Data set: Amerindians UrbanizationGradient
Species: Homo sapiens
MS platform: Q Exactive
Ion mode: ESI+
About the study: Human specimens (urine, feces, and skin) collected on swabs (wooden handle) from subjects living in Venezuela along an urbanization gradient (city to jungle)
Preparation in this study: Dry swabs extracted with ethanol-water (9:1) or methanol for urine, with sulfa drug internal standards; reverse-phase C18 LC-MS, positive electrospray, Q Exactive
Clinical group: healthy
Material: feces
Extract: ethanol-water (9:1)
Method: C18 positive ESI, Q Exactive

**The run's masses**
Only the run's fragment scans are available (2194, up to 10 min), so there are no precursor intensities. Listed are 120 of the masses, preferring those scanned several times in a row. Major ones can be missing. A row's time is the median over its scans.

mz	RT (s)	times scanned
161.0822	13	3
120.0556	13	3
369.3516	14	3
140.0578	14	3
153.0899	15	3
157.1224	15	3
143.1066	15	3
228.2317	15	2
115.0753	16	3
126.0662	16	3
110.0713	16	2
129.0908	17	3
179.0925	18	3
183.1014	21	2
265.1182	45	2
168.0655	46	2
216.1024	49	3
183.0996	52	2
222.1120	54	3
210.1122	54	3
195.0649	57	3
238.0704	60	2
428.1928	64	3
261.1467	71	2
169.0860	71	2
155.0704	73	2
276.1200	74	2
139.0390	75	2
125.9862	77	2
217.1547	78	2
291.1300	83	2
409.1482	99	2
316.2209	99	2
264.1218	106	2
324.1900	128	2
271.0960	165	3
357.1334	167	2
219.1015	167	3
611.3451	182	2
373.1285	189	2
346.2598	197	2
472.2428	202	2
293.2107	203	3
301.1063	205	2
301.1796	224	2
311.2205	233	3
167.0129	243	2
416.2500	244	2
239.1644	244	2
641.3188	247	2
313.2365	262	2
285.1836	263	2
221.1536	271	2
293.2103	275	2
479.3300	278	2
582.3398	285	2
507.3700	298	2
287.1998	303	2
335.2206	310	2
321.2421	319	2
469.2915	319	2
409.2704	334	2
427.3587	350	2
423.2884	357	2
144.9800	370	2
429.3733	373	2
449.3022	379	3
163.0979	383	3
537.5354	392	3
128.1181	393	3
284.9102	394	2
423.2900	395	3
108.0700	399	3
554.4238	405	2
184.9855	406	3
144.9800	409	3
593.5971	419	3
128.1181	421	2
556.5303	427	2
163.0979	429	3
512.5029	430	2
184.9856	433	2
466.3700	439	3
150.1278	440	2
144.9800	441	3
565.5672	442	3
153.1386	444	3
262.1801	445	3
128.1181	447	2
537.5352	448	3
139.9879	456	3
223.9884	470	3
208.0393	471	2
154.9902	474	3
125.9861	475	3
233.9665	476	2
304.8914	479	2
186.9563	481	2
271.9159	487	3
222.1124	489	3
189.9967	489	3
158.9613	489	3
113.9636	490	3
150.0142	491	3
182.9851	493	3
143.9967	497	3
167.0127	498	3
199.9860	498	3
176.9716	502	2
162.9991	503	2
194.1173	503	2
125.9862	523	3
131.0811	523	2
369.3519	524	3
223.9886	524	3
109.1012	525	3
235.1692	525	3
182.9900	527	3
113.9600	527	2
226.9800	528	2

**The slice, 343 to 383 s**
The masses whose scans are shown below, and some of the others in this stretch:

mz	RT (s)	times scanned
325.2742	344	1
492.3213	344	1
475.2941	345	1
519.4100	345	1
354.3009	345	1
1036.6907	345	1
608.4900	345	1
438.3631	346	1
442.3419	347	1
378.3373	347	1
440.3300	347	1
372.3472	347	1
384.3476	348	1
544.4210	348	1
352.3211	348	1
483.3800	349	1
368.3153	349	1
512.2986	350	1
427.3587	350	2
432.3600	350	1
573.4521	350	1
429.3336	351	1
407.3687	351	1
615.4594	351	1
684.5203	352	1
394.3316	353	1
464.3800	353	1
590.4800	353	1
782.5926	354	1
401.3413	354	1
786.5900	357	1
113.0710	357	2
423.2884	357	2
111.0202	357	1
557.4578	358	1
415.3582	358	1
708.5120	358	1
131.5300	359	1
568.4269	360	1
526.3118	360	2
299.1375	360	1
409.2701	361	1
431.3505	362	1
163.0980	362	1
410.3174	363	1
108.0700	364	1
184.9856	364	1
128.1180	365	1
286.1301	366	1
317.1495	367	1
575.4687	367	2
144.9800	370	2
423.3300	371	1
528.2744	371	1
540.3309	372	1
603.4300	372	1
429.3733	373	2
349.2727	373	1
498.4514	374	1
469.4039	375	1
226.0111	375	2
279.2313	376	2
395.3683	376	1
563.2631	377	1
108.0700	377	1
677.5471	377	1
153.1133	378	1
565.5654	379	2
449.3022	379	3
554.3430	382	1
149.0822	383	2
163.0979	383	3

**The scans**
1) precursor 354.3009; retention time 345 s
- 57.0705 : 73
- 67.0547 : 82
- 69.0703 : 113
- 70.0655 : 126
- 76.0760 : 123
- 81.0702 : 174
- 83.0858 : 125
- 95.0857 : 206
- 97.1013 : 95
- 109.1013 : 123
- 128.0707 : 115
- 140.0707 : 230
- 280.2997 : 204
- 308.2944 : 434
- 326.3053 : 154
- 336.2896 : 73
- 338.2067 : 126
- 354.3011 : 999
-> The ion is C21H40NO3+. Confidence 0.97.
Annotated peaks: 57.0705 C4H9+ | 67.0547 C5H7+ | 69.0703 C5H9+ | 70.0655 C4H8N+ | 76.0760 C3H10NO+ | 81.0702 C6H9+ | 83.0858 C6H11+ | 95.0857 C7H11+ | 97.1013 C7H13+ | 109.1013 C8H13+ | 128.0707 C6H10NO2+ | 140.0707 C7H10NO2+ | 280.2997 C19H38N+ (loss of C2H2O3) | 308.2944 C20H38NO+ (loss of CH2O2) | 326.3053 C20H40NO2+ (loss of CO) | 336.2896 C21H38NO2+ (loss of H2O) | 354.3011 precursor

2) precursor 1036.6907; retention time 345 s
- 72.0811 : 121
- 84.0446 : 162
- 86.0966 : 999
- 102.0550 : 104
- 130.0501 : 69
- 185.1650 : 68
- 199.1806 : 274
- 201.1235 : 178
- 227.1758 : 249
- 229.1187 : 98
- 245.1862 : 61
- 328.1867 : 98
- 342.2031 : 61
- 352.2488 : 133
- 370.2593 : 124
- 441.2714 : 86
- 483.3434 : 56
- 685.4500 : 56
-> Ion C53H94N7O13+, likely [M+H]+ of C53H93N7O13; structure open. Confidence 1.00. Likely class: Peptidomimetics.
Annotated peaks: 72.0811 C4H10N+ | 84.0446 C4H6NO+ | 86.0966 C5H12N+ | 102.0550 C4H8NO2+ | 130.0501 C5H8NO3+ | 185.1650 C10H21N2O+ | 199.1806 C11H23N2O+ | 201.1235 C9H17N2O3+ | 227.1758 C12H23N2O2+ | 245.1862 C12H25N2O3+

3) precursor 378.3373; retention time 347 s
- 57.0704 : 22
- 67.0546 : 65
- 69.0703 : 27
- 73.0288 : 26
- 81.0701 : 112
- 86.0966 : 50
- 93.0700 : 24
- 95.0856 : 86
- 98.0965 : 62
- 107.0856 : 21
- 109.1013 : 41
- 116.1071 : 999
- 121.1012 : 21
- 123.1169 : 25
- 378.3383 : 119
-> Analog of NAE 18:2; mass difference +54.0470, +C4H6. Ion C24H44NO2+, neutral C24H43NO2.
Annotated peaks: 57.0704 C4H9+ | 67.0546 C5H7+ | 69.0703 C5H9+ | 81.0701 C6H9+ | 93.0700 C7H9+ | 95.0856 C7H11+ | 107.0856 C8H11+ | 109.1013 C8H13+ | 116.1071 C6H14NO+ | 123.1169 C9H15+ | 378.3383 precursor

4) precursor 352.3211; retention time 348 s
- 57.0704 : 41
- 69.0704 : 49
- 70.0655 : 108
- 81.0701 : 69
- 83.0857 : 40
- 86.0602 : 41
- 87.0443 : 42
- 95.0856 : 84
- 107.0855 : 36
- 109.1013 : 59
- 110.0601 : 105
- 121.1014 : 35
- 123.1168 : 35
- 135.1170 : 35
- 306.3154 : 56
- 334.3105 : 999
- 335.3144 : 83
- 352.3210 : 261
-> The ion is C22H42NO2+. Confidence 0.98.
Annotated peaks: 57.0704 C4H9+ | 69.0704 C5H9+ | 70.0655 C4H8N+ | 81.0701 C6H9+ | 86.0602 C4H8NO+ | 87.0443 C4H7O2+ | 95.0856 C7H11+ | 109.1013 C8H13+ | 110.0601 C6H8NO+ | 306.3154 C21H40N+ (loss of CH2O2) | 334.3105 C22H40NO+ (loss of H2O) | 352.3210 precursor

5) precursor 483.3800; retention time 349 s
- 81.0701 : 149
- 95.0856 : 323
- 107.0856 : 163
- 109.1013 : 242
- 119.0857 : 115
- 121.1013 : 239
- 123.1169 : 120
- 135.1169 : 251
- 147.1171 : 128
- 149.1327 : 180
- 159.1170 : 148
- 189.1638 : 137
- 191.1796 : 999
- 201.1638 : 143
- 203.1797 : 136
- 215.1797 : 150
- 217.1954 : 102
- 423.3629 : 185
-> Ion C32H51O3+, likely [M+H]+ of C32H50O3; structure open. Confidence 0.87.
Annotated peaks: 81.0701 C6H9+ | 95.0856 C7H11+ | 107.0856 C8H11+ | 109.1013 C8H13+ | 119.0857 C9H11+ | 123.1169 C9H15+ | 135.1169 C10H15+ | 147.1171 C11H15+ | 149.1327 C11H17+ | 159.1170 C12H15+ | 189.1638 C14H21+ | 191.1796 C14H23+ | 201.1638 C15H21+ | 203.1797 C15H23+ | 215.1797 C16H23+ | 217.1954 C16H25+ | 423.3629 C30H47O+ (loss of C2H4O2)

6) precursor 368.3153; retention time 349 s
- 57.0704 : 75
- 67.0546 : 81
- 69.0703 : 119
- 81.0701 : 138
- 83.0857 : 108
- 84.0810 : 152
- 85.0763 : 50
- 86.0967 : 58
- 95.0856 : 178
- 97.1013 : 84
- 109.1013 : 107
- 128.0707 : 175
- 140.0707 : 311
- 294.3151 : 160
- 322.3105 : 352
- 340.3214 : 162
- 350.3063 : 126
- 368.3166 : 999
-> The ion is C22H42NO3+. Confidence 0.94.
Annotated peaks: 57.0704 C4H9+ | 67.0546 C5H7+ | 69.0703 C5H9+ | 81.0701 C6H9+ | 83.0857 C6H11+ | 84.0810 C5H10N+ | 86.0967 C5H12N+ | 95.0856 C7H11+ | 97.1013 C7H13+ | 109.1013 C8H13+ | 128.0707 C6H10NO2+ | 140.0707 C7H10NO2+ | 294.3151 C20H40N+ (loss of C2H2O3) | 322.3105 C21H40NO+ (loss of CH2O2) | 340.3214 C21H42NO2+ (loss of CO) | 350.3063 C22H40NO2+ (loss of H2O) | 368.3166 precursor

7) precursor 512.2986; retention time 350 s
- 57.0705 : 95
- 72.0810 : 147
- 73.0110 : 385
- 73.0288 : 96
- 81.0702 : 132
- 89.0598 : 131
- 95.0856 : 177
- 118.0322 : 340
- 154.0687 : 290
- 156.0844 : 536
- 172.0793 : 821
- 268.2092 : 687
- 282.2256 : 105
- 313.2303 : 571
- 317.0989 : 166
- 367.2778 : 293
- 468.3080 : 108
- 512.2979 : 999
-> Neutral losses: CO2 to 468.3080. Fragments with one fitting formula: 95.0856 C7H11+, 89.0598 C4H9O2+, 81.0702 C6H9+, 73.0288 C3H5O2+, 72.0810 C4H10N+, 57.0705 C4H9+. Often a marker: 89.0598 (polyethylene glycol unit); isomers are possible.

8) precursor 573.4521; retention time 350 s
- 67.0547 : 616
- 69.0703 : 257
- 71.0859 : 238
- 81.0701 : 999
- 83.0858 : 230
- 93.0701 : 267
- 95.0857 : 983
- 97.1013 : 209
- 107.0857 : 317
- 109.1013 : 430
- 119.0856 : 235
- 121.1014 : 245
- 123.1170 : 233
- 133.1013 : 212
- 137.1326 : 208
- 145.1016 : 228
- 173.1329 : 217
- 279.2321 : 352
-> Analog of 4,5,9,9,13,20,20-heptamethyl-24-oxahexacyclo[17.3.2.0<1,18>.0<4,17>.0<5,14>.0< 8,13>]tetracos-10-yl acetate (CC(=O)OC1CCC2(C)C(CCC3(C)C2CCC2C4C5OCC4(CCC5(C)C)CCC23C)C1(C)C); mass difference +88.0524, +C4H8O2. Formula C36H60O5, [M+H]+. The formula is firmer than the structure.
Annotated peaks: 67.0547 C5H7+ | 69.0703 C5H9+ | 81.0701 C6H9+ | 83.0858 C6H11+ | 93.0701 C7H9+ | 95.0857 C7H11+ | 97.1013 C7H13+ | 107.0857 C8H11+ | 109.1013 C8H13+ | 119.0856 C9H11+ | 123.1170 C9H15+ | 133.1013 C10H13+ | 137.1326 C10H17+ | 145.1016 C11H13+ | 279.2321 C18H31O2+

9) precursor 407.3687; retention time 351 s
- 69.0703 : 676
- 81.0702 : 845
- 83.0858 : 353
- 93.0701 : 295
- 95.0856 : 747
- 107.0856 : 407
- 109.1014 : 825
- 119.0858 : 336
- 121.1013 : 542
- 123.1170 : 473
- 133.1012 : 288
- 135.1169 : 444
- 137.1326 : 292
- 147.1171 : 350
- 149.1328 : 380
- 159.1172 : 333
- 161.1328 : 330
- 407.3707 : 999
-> Candidate ion formulas, none certain: C30H47+ 0.60. Under C30H47+: peaks explained: 161.1328 C12H17+, 159.1172 C12H15+, 149.1328 C11H17+, 147.1171 C11H15+, 137.1326 C10H17+, 135.1169 C10H15+, 133.1012 C10H13+, 123.1170 C9H15+, 119.0858 C9H11+, 109.1014 C8H13+, 107.0856 C8H11+, 95.0856 C7H11+, 93.0701 C7H9+, 83.0858 C6H11+, 81.0702 C6H9+, 69.0703 C5H9+.

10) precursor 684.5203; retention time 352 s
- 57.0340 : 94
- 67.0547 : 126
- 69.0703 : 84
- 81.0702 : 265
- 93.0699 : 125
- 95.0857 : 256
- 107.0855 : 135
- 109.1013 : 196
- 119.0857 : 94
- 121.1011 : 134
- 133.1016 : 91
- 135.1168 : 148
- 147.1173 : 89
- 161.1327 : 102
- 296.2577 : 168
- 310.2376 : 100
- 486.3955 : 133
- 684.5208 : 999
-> Tentative composition C42H70NO6+. Confidence 0.82.
Annotated peaks: 57.0340 C3H5O+ | 67.0547 C5H7+ | 69.0703 C5H9+ | 81.0702 C6H9+ | 93.0699 C7H9+ | 95.0857 C7H11+ | 107.0855 C8H11+ | 109.1013 C8H13+ | 119.0857 C9H11+ | 133.1016 C10H13+ | 135.1168 C10H15+ | 147.1173 C11H15+ | 161.1327 C12H17+ | 296.2577 C18H34NO2+ | 310.2376 C18H32NO3+ | 486.3955 C31H52NO3+ | 684.5208 precursor

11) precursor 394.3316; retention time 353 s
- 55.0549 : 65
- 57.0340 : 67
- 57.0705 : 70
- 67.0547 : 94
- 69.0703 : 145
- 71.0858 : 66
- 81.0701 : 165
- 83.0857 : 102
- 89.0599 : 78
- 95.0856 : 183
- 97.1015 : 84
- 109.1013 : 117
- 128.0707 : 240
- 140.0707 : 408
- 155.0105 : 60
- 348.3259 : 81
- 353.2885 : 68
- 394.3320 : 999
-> The ion is C24H44NO3+. Confidence 0.93.
Annotated peaks: 55.0549 C4H7+ | 57.0340 C3H5O+ | 57.0705 C4H9+ | 67.0547 C5H7+ | 69.0703 C5H9+ | 71.0858 C5H11+ | 81.0701 C6H9+ | 83.0857 C6H11+ | 95.0856 C7H11+ | 97.1015 C7H13+ | 109.1013 C8H13+ | 128.0707 C6H10NO2+ | 140.0707 C7H10NO2+ | 348.3259 C23H42NO+ (loss of CH2O2) | 394.3320 precursor

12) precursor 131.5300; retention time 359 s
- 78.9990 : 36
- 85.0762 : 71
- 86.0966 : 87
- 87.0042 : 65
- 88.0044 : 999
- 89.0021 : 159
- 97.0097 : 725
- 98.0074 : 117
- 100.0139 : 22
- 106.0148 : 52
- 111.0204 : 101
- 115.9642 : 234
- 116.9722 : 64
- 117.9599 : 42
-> Not annotated.

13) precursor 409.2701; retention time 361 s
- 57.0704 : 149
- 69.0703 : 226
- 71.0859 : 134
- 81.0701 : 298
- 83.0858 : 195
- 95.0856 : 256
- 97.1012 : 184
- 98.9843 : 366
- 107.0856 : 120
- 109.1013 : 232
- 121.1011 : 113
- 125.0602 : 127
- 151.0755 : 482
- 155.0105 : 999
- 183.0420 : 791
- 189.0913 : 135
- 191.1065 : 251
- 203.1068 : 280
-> Tentative composition C20H42O6P+. Confidence 0.82.
Annotated peaks: 57.0704 C4H9+ | 69.0703 C5H9+ | 71.0859 C5H11+ | 81.0701 C6H9+ | 83.0858 C6H11+ | 95.0856 C7H11+ | 97.1012 C7H13+ | 98.9843 H4O4P+ | 107.0856 C8H11+ | 109.1013 C8H13+ | 125.0602 C7H9O2+ | 151.0755 C9H11O2+ | 155.0105 C3H8O5P+ | 183.0420 C5H12O5P+ | 189.0913 C12H13O2+ | 191.1065 C12H15O2+ | 203.1068 C13H15O2+

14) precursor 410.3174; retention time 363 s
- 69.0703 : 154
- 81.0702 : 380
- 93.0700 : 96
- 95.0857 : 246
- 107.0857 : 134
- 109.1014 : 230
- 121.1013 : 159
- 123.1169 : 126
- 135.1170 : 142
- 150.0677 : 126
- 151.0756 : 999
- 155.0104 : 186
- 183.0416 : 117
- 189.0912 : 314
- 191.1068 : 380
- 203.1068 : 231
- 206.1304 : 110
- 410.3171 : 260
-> Formula only (level 4): ion C28H42O2+; adduct uncertain.
Annotated peaks: 69.0703 C5H9+ | 81.0702 C6H9+ | 93.0700 C7H9+ | 95.0857 C7H11+ | 107.0857 C8H11+ | 109.1014 C8H13+ | 123.1169 C9H15+ | 135.1170 C10H15+ | 150.0677 C9H10O2+• | 151.0756 C9H11O2+ | 189.0912 C12H13O2+ | 191.1068 C12H15O2+ | 203.1068 C13H15O2+ | 206.1304 C13H18O2+• | 410.3171 precursor

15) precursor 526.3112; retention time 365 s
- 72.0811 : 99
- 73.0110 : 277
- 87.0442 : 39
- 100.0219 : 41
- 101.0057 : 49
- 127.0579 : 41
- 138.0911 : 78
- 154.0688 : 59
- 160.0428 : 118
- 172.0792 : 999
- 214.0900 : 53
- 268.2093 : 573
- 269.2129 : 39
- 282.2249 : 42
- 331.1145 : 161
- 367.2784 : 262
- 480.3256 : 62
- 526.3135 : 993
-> Fragments with one fitting formula: 72.0811 C4H10N+. Candidate ion formulas, none certain: C28H49NO4PS+ 0.10.

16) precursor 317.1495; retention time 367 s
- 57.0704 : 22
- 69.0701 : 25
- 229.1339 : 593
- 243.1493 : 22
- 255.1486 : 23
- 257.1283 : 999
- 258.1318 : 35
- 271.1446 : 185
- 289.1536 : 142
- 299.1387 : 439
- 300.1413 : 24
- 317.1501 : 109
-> Ion C17H21N2O4+, likely [M+H]+ of C17H20N2O4; structure open. Confidence 0.83.
Annotated peaks: 229.1339 C14H17N2O+ (loss of C3H4O3) | 257.1283 C15H17N2O2+ (loss of C2H4O2) | 271.1446 C16H19N2O2+ (loss of CH2O2) | 289.1536 C16H21N2O3+ (loss of CO) | 299.1387 C17H19N2O3+ (loss of H2O) | 317.1501 precursor
Candidates for C17H20N2O4 [M+H]+, with the chance of each: CCC1=C(C)C(=O)NC1=Cc1[nH]c(C=O)c(CCC(=O)O)c1C (in silico): 11% | CCC1=C(C)C(=Cc2[nH]c(C=O)c(CCC(=O)O)c2C)NC1=O (in silico): 5% | not listed: 84%

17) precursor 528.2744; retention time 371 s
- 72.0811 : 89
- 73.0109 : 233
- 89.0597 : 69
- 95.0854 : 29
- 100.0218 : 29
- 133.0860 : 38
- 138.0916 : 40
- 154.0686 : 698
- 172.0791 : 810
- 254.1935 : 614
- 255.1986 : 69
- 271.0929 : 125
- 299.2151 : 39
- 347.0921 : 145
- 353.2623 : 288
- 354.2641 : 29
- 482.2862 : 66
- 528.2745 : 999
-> Fragments with one fitting formula: 89.0597 C4H9O2+, 72.0811 C4H10N+.

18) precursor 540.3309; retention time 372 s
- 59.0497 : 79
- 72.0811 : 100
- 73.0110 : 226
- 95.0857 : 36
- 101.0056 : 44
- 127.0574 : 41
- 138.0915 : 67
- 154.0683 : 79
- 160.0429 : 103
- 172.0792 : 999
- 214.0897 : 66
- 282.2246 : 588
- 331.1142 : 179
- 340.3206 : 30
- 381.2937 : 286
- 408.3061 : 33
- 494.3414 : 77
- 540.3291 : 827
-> Fragments with one fitting formula: 72.0811 C4H10N+, 59.0497 C3H7O+.

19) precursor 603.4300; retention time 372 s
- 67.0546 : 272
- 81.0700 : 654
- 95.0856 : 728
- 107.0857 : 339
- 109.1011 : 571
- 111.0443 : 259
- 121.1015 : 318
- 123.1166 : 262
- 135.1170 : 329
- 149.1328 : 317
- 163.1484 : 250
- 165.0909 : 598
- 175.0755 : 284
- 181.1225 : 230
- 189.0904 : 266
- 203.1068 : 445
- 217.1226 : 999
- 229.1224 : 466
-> Fragments with one fitting formula: 163.1484 C12H19+, 149.1328 C11H17+, 135.1170 C10H15+, 123.1166 C9H15+, 109.1011 C8H13+, 107.0857 C8H11+, 95.0856 C7H11+, 81.0700 C6H9+, 67.0546 C5H7+.

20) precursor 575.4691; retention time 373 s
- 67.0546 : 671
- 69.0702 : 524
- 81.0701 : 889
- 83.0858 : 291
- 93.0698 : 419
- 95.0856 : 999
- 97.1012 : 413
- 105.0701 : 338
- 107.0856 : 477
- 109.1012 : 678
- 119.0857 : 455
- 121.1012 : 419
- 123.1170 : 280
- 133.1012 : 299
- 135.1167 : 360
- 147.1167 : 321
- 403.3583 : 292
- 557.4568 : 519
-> Tentative composition C36H63O5+.
Annotated peaks: 67.0546 C5H7+ | 69.0702 C5H9+ | 81.0701 C6H9+ | 83.0858 C6H11+ | 93.0698 C7H9+ | 95.0856 C7H11+ | 97.1012 C7H13+ | 105.0701 C8H9+ | 107.0856 C8H11+ | 109.1012 C8H13+ | 119.0857 C9H11+ | 123.1170 C9H15+ | 133.1012 C10H13+ | 135.1167 C10H15+ | 147.1167 C11H15+ | 403.3583 C27H47O2+ | 557.4568 C36H61O4+ (loss of H2O)

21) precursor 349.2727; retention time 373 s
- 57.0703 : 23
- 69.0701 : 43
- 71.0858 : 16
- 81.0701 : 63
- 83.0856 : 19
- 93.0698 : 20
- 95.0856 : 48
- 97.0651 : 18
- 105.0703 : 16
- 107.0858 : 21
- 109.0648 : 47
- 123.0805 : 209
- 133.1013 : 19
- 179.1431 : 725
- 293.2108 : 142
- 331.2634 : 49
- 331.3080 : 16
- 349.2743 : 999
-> Tentative composition C22H37O3+. Confidence 0.77.
Annotated peaks: 69.0701 C5H9+ | 81.0701 C6H9+ | 95.0856 C7H11+ | 109.0648 C7H9O+ | 123.0805 C8H11O+ | 179.1431 C12H19O+ | 293.2108 C18H29O3+ (loss of C4H8) | 331.2634 C22H35O2+ (loss of H2O) | 349.2743 precursor

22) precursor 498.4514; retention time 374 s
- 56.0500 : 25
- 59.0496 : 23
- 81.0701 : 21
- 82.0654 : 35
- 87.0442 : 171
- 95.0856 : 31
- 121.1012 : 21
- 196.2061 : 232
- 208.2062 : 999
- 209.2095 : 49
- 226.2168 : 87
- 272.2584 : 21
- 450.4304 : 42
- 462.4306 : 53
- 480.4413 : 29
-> The ion is C30H60NO4+. Confidence 0.99.
Annotated peaks: 87.0442 C4H7O2+ | 196.2061 C13H26N+ | 208.2062 C14H26N+ | 226.2168 C14H28NO+ | 450.4304 C29H56NO2+ (loss of CH4O2) | 462.4306 C30H56NO2+ (loss of 2 H2O)

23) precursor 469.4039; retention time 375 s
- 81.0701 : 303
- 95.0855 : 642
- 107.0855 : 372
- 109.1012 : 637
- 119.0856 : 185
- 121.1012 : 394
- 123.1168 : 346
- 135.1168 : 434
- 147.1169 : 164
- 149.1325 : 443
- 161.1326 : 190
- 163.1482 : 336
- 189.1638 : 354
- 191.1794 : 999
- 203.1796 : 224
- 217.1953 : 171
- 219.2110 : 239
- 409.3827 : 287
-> Ion C32H53O2+, likely [M+H]+ of C32H52O2; structure open. Confidence 0.76.
Annotated peaks: 81.0701 C6H9+ | 95.0855 C7H11+ | 107.0855 C8H11+ | 109.1012 C8H13+ | 119.0856 C9H11+ | 123.1168 C9H15+ | 135.1168 C10H15+ | 147.1169 C11H15+ | 149.1325 C11H17+ | 161.1326 C12H17+ | 163.1482 C12H19+ | 189.1638 C14H21+ | 191.1794 C14H23+ | 203.1796 C15H23+ | 217.1953 C16H25+ | 219.2110 C16H27+ | 409.3827 C30H49+ (loss of C2H4O2)

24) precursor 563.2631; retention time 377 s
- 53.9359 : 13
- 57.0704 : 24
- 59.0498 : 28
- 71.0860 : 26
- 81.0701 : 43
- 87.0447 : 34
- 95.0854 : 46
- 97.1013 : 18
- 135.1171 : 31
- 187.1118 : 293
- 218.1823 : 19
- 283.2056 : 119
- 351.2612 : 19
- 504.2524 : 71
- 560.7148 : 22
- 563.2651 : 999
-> Fragments with one fitting formula: 135.1171 C10H15+, 97.1013 C7H13+, 95.0854 C7H11+, 87.0447 C4H7O2+, 81.0701 C6H9+, 71.0860 C5H11+, 59.0498 C3H7O+, 57.0704 C4H9+. Candidate ion formulas, none certain: C33H39O8+ 0.47.

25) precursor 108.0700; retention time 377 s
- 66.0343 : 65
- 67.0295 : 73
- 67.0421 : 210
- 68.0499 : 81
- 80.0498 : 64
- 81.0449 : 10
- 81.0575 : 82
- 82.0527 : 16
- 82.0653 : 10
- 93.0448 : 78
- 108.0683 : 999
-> Fragments with one fitting formula: 93.0448 C5H5N2+, 80.0498 C5H6N+, 68.0499 C4H6N+, 67.0295 C3H3N2+, 66.0343 C4H4N+.

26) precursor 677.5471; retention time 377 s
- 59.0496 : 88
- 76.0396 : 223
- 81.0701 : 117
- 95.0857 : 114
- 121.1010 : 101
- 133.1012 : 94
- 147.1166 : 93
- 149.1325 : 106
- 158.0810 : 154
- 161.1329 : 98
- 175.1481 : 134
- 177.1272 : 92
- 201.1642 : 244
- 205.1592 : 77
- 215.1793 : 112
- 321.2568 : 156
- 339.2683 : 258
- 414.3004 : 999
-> Ion C40H73N2O6+, likely [M+NH4]+ of C40H69NO6; structure open. Confidence 0.97. Likely class: Steroids and steroid derivatives.
Annotated peaks: 59.0496 C3H7O+ | 76.0396 C2H6NO2+ | 81.0701 C6H9+ | 95.0857 C7H11+ | 133.1012 C10H13+ | 147.1166 C11H15+ | 149.1325 C11H17+ | 158.0810 C7H12NO3+ | 161.1329 C12H17+ | 175.1481 C13H19+ | 177.1272 C12H17O+ | 201.1642 C15H21+ | 205.1592 C14H21O+ | 215.1793 C16H23+ | 321.2568 C24H33+ | 339.2683 C24H35O+
Candidates for C40H69NO6 [M+NH4]+, with the chance of each: CCCCCCCCCCCCCC(=O)OC1CCC2(C)C(C1)CC(O)C1C2CCC2(C)C(C(C)CCC(=O)NCC(=O)O)CCC12 (in silico): 9% | CCCCCCCCCCCCCC(=O)OC1CCC2(C)C(CCC3C2CC(O)C2(C)C(C(C)CCC(=O)NCC(=O)O)CCC32)C1: 9% | CCCCCCCCCCCCCC(=O)OC1CC2CC(O)CCC2(C)C2CCC3(C)C(C(C)CCC(=O)NCC(=O)O)CCC3C12 (in silico): 3% | not listed: 79%

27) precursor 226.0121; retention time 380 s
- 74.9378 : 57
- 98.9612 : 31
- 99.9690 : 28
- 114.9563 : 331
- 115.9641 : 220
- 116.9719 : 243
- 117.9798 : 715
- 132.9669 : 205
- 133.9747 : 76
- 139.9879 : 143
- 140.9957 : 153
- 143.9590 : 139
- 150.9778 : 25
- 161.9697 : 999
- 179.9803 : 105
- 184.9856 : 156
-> Reads as inorganic or metal-containing ion. Confidence 0.80.

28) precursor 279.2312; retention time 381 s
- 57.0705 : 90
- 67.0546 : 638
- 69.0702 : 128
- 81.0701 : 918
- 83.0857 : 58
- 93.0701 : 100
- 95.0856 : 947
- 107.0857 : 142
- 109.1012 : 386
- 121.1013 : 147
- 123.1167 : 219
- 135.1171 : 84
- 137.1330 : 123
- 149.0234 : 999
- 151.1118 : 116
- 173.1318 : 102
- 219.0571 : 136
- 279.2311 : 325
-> The ion is C18H31O2+. Confidence 1.00.
Annotated peaks: 57.0705 C4H9+ | 67.0546 C5H7+ | 69.0702 C5H9+ | 81.0701 C6H9+ | 83.0857 C6H11+ | 93.0701 C7H9+ | 95.0856 C7H11+ | 107.0857 C8H11+ | 109.1012 C8H13+ | 123.1167 C9H15+ | 135.1171 C10H15+ | 137.1330 C10H17+ | 151.1118 C10H15O+ | 279.2311 precursor

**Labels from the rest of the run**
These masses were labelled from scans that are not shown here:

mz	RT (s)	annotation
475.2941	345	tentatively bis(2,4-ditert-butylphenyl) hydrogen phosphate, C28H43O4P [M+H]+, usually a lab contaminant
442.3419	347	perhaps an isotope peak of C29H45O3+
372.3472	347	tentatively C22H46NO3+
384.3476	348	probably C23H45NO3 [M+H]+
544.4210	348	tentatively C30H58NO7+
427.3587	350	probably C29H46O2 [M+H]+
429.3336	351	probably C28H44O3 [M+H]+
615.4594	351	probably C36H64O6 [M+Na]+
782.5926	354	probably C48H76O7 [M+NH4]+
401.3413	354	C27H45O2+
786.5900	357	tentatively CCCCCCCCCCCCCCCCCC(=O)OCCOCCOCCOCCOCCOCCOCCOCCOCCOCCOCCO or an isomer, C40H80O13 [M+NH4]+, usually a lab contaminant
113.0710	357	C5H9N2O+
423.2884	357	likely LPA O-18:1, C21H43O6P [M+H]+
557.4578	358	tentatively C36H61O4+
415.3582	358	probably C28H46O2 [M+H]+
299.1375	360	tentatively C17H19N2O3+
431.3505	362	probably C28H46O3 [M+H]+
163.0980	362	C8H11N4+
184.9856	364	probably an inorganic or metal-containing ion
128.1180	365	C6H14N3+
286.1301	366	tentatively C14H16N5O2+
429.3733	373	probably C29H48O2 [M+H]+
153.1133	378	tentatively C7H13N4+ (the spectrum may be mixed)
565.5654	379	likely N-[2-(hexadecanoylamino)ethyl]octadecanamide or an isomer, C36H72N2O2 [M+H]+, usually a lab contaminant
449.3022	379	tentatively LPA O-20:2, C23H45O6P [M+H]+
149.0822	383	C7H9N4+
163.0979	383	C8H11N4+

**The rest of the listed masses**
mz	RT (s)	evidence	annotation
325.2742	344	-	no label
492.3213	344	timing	probably [M+NH4]+ of the molecule that gives 475.2941 (C28H43O4P), usually a lab contaminant
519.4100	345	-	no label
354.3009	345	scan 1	C21H40NO3+
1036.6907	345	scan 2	probably C53H93N7O13 [M+H]+
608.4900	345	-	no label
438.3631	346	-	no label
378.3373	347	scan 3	C24H44NO2+
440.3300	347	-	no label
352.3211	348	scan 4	C22H42NO2+
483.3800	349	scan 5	probably C32H50O3 [M+H]+
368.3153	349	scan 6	C22H42NO3+
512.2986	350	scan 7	no label
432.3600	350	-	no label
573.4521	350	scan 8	probably C36H60O5 [M+H]+
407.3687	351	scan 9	no label
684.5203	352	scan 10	tentatively C42H70NO6+
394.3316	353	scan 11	C24H44NO3+
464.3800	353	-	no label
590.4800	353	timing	probably [M+NH4]+ of the molecule that gives 573.4521 (C36H60O5)
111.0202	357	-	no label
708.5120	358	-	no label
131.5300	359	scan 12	no label
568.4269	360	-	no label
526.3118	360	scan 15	no label
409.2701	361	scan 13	tentatively C20H42O6P+
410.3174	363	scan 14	C28H42O2+
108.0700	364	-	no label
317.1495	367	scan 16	probably C17H20N2O4 [M+H]+
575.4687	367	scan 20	tentatively C36H63O5+
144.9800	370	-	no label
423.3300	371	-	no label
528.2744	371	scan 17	no label
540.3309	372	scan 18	no label
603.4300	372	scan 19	no label
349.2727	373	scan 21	tentatively C22H37O3+
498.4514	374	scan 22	C30H60NO4+
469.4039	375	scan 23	probably C32H52O2 [M+H]+
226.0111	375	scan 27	probably an inorganic or metal-containing ion
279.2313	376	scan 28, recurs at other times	C18H31O2+ (perhaps background, or a peak's tail)
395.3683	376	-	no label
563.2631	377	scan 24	no label
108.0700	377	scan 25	no label
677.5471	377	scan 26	probably C40H69NO6 [M+NH4]+
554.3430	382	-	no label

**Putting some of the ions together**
- At 345 s, 2 masses probably come from one molecule, tentatively bis(2,4-ditert-butylphenyl) hydrogen phosphate (C28H43O4P), usually a lab contaminant: 475.2941 [M+H]+ and 492.3213 [M+NH4]+.
- At 350 s, 2 masses probably come from one molecule, C36H60O5: 573.4521 [M+H]+ and 590.4800 [M+NH4]+.